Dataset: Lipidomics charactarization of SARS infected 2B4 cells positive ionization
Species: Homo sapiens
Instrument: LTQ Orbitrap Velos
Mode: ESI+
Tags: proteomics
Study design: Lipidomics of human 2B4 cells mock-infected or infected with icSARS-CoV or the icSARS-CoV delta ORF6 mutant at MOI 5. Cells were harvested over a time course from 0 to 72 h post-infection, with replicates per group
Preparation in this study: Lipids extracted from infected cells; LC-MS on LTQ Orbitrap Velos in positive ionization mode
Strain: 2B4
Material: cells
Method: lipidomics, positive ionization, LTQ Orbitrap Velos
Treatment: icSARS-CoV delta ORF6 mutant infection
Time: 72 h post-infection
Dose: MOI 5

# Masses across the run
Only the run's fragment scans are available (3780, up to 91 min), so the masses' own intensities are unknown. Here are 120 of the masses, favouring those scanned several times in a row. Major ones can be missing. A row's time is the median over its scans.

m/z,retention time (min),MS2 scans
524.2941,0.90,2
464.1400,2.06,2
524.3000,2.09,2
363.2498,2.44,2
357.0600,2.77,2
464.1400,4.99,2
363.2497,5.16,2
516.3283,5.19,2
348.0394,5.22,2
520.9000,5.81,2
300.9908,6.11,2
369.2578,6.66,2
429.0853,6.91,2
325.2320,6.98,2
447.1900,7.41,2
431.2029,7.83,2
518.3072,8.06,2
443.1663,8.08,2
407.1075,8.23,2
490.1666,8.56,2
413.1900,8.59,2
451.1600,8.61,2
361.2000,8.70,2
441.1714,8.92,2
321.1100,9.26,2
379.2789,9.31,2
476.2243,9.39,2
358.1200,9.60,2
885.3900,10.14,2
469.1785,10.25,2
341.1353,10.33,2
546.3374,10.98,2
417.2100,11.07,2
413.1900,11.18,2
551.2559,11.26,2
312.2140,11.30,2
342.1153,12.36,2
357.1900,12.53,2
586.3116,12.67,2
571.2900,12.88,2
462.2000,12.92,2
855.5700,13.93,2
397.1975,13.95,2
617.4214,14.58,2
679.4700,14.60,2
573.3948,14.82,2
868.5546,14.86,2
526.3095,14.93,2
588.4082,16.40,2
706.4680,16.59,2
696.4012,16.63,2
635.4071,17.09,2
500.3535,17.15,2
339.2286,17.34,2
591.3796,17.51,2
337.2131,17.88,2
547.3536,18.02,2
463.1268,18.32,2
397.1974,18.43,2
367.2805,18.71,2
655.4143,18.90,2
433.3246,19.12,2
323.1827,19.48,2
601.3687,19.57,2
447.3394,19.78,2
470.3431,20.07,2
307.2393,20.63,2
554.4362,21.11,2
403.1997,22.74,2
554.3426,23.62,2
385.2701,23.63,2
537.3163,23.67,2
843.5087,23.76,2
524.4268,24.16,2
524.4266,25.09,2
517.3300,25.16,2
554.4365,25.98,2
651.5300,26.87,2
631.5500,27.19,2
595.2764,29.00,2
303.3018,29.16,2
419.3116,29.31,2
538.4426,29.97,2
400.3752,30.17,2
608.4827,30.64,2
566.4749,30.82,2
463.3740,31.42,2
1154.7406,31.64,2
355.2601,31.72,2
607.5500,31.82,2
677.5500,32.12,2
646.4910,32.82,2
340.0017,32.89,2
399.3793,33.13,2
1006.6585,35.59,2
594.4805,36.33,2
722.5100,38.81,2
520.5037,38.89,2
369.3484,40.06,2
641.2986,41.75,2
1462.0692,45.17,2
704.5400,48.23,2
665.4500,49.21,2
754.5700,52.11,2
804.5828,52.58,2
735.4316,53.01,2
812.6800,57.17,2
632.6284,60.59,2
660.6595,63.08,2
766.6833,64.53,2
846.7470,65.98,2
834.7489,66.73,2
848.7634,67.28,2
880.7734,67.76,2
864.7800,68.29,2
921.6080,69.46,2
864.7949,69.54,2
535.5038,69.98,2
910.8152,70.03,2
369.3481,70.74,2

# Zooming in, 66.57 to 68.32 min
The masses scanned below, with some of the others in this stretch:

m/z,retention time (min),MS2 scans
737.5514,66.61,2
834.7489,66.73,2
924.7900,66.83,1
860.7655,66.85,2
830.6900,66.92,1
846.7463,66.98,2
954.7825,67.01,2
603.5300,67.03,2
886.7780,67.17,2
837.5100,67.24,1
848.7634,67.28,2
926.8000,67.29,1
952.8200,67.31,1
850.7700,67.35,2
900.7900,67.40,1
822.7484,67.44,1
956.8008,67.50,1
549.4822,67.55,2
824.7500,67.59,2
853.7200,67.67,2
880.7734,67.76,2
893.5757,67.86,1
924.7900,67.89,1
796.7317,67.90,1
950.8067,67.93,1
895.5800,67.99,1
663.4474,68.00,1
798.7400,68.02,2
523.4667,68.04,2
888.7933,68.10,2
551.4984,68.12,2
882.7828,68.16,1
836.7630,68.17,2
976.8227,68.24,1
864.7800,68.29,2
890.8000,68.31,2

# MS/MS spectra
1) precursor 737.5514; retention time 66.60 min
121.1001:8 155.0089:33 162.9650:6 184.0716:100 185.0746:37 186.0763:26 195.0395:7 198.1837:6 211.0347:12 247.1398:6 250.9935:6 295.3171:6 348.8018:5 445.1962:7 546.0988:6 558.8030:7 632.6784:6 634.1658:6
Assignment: Likely the lipid SM 37:5;O2 (C42H77N2O6P, [M+H]+). (p = 0.74).
Peaks:
121.1001: C9H13+
155.0089: C3H8O5P+
184.0716: C5H15NO4P+
195.0395: C6H12O5P+
198.1837: C12H24NO+
211.0347: C6H12O6P+

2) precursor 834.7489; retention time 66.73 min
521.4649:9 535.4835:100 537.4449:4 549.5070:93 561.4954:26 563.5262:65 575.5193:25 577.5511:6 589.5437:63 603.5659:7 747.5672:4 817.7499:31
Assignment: Ion formula C52H100NO6+; adduct and structure open. This scan alone may not settle the call.

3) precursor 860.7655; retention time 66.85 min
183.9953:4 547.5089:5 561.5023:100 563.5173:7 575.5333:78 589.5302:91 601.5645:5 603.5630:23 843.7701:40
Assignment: Ion C54H102NO6+, likely [M+NH4]+ of C54H98O6; structure open. This scan alone may not settle the call. (p = 0.91).
Peaks:
561.5023: C33H69O6+
575.5333: C38H71O3+

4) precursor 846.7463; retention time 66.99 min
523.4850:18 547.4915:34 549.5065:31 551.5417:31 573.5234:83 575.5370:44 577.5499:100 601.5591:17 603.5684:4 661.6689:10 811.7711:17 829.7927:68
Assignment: Tentative composition C53H100NO6+. (p = 0.58).
Peaks:
547.4915: C35H65NO3+•
575.5370: C38H71O3+
577.5499: C38H73O3+
603.5684: C40H75O3+

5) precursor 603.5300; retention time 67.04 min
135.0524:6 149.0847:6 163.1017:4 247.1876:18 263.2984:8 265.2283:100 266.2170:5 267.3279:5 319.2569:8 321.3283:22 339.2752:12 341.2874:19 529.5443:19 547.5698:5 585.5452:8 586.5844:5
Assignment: Tentative composition C39H71O4+. This scan alone may not settle the call.

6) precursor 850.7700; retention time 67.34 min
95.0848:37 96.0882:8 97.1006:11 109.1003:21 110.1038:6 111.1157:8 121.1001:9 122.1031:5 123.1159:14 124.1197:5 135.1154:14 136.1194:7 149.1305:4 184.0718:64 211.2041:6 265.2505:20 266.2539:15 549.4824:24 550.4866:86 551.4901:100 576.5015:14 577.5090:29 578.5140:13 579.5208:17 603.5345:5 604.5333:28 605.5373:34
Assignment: By mass alone: 135.1154 C10H15+, 123.1159 C9H15+, 121.1001 C9H13+, 111.1157 C8H15+, 109.1003 C8H13+, 97.1006 C7H13+, 95.0848 C7H11+.

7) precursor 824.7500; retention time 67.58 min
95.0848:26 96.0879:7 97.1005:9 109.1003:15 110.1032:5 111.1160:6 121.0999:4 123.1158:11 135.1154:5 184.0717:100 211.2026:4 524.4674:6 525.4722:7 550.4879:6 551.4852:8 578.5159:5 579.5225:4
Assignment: By mass alone: 135.1154 C10H15+, 123.1158 C9H15+, 111.1160 C8H15+, 109.1003 C8H13+, 97.1005 C7H13+, 95.0848 C7H11+.

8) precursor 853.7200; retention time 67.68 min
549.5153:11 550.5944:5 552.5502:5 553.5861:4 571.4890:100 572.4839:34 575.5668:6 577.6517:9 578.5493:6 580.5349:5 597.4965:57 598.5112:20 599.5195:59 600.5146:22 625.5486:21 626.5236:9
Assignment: Tentative composition C55H97O6+.
Peaks:
553.5861: C37H77O2+
571.4890: C34H67O6+
599.5195: C36H71O6+
625.5486: C42H73O3+

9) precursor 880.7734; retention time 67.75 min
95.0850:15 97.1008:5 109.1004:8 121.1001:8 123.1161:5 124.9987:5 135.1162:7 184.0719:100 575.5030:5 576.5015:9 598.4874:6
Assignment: By mass alone: 135.1162 C10H15+, 121.1001 C9H13+, 109.1004 C8H13+, 97.1008 C7H13+, 95.0850 C7H11+.

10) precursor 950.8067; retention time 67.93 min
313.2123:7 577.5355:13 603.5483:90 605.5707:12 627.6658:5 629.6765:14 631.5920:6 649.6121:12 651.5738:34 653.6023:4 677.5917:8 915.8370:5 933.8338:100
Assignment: Tentative composition C61H108NO6+. This scan alone may not settle the call.

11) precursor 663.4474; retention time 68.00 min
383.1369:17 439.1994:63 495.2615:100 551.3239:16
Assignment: [M+H]+ of C42H63O4P; probably Tris(2,4-di-tert-butylphenyl)phosphate, CC(C)(C)c1ccc(OP(=O)(Oc2ccc(C(C)(C)C)cc2C(C)(C)C)Oc2ccc(C(C)(C)C)cc2C(C)(C)C)c(C(C)(C)C)c1 or a near isomer. (p = 0.83). Class: Organic phosphoric acids and derivatives.
Candidates for C42H63O4P [M+H]+, with the chance of each:
Tris(2,4-di-tert-butylphenyl)phosphate, CC(C)(C)c1ccc(OP(=O)(Oc2ccc(C(C)(C)C)cc2C(C)(C)C)Oc2ccc(C(C)(C)C)cc2C(C)(C)C)c(C(C)(C)C)c1, p=0.43
tris(3,5-ditert-butylphenyl) phosphate, CC(C)(C)c1cc(OP(=O)(Oc2cc(C(C)(C)C)cc(C(C)(C)C)c2)Oc2cc(C(C)(C)C)cc(C(C)(C)C)c2)cc(C(C)(C)C)c1, p=0.03
none of these, p=0.54
Peaks:
383.1369: C22H24O4P+
439.1994: C26H32O4P+
495.2615: C30H40O4P+
551.3239: C34H48O4P+

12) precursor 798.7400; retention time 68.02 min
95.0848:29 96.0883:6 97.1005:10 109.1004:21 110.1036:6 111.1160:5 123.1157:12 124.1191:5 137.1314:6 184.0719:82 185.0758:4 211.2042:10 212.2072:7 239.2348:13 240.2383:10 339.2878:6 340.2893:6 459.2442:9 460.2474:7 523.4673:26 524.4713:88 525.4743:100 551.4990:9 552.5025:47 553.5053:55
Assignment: By mass alone: 137.1314 C10H17+, 123.1157 C9H15+, 111.1160 C8H15+, 109.1004 C8H13+, 97.1005 C7H13+, 95.0848 C7H11+.

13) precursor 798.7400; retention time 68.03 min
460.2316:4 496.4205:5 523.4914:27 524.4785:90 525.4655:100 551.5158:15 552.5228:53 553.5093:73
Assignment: Tentative composition C49H98NO6+. The selected precursor is its M+2 isotope peak.

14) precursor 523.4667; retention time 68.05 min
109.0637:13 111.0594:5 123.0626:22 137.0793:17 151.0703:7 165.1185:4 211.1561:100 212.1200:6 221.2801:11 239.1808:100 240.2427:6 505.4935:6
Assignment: Ion formula C33H63O4+; adduct and structure open. This scan alone may not settle the call.

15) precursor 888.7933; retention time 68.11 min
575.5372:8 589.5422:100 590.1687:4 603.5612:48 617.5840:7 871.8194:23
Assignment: Tentative composition C56H106NO6+.

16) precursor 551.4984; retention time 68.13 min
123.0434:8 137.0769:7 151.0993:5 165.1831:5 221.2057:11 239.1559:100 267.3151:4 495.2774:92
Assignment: Ion formula C35H67O4+; adduct and structure open. This scan alone may not settle the call.

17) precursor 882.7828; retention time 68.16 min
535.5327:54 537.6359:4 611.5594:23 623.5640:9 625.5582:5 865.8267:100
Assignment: Tentative composition C57H104NO5+. This scan alone may not settle the call. Much of the strong signal is not assigned to this ion.

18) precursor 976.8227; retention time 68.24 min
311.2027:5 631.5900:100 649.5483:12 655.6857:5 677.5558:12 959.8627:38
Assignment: Tentative composition C63H110NO6+. This scan alone may not settle the call.

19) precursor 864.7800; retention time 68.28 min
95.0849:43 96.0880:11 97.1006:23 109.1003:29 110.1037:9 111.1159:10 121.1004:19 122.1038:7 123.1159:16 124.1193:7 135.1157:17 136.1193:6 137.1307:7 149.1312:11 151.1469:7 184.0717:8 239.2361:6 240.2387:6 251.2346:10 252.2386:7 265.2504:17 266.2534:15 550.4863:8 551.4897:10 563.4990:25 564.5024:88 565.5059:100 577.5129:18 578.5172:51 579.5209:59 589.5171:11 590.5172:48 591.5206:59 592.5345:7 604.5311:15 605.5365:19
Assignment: By mass alone: 151.1469 C11H19+, 149.1312 C11H17+, 135.1157 C10H15+, 123.1159 C9H15+, 121.1004 C9H13+, 111.1159 C8H15+, 109.1003 C8H13+, 97.1006 C7H13+, 95.0849 C7H11+.

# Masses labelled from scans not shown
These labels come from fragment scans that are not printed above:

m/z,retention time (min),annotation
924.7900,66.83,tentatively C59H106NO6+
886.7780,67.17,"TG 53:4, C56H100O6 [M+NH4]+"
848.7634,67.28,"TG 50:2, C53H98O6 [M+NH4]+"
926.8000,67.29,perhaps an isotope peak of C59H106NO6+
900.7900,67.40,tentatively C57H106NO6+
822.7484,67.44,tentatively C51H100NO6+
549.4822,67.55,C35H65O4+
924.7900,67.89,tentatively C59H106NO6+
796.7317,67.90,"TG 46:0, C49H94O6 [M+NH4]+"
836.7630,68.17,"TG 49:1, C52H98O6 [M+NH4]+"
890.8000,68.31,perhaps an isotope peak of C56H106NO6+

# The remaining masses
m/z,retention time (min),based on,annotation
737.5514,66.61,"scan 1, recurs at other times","likely SM 37:5;O2, C42H77N2O6P [M+H]+ (perhaps background, or a peak's tail)"
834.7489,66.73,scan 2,probably C52H100NO6+
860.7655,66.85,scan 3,probably C54H98O6 [M+NH4]+
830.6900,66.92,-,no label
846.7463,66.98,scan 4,tentatively C53H100NO6+
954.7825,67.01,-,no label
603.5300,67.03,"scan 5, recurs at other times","tentatively C39H71O4+ (perhaps background, or a peak's tail)"
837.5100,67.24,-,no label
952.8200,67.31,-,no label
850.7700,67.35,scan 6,no label
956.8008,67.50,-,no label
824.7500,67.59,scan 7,no label
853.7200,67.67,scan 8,tentatively C55H97O6+
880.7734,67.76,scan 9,no label
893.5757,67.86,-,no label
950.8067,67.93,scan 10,tentatively C61H108NO6+
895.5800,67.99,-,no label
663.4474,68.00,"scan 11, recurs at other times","likely Tris(2,4-di-tert-butylphenyl)phosphate or an isomer, C42H63O4P [M+H]+, usually a lab contaminant (perhaps background, or a peak's tail)"
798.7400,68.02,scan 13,perhaps an isotope peak of C49H98NO6+
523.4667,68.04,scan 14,probably C33H63O4+
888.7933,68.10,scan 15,tentatively C56H106NO6+
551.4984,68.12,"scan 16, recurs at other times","probably C35H67O4+ (perhaps background, or a peak's tail)"
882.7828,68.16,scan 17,tentatively C57H104NO5+ (the spectrum may be mixed)
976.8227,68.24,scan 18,tentatively C63H110NO6+
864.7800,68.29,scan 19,no label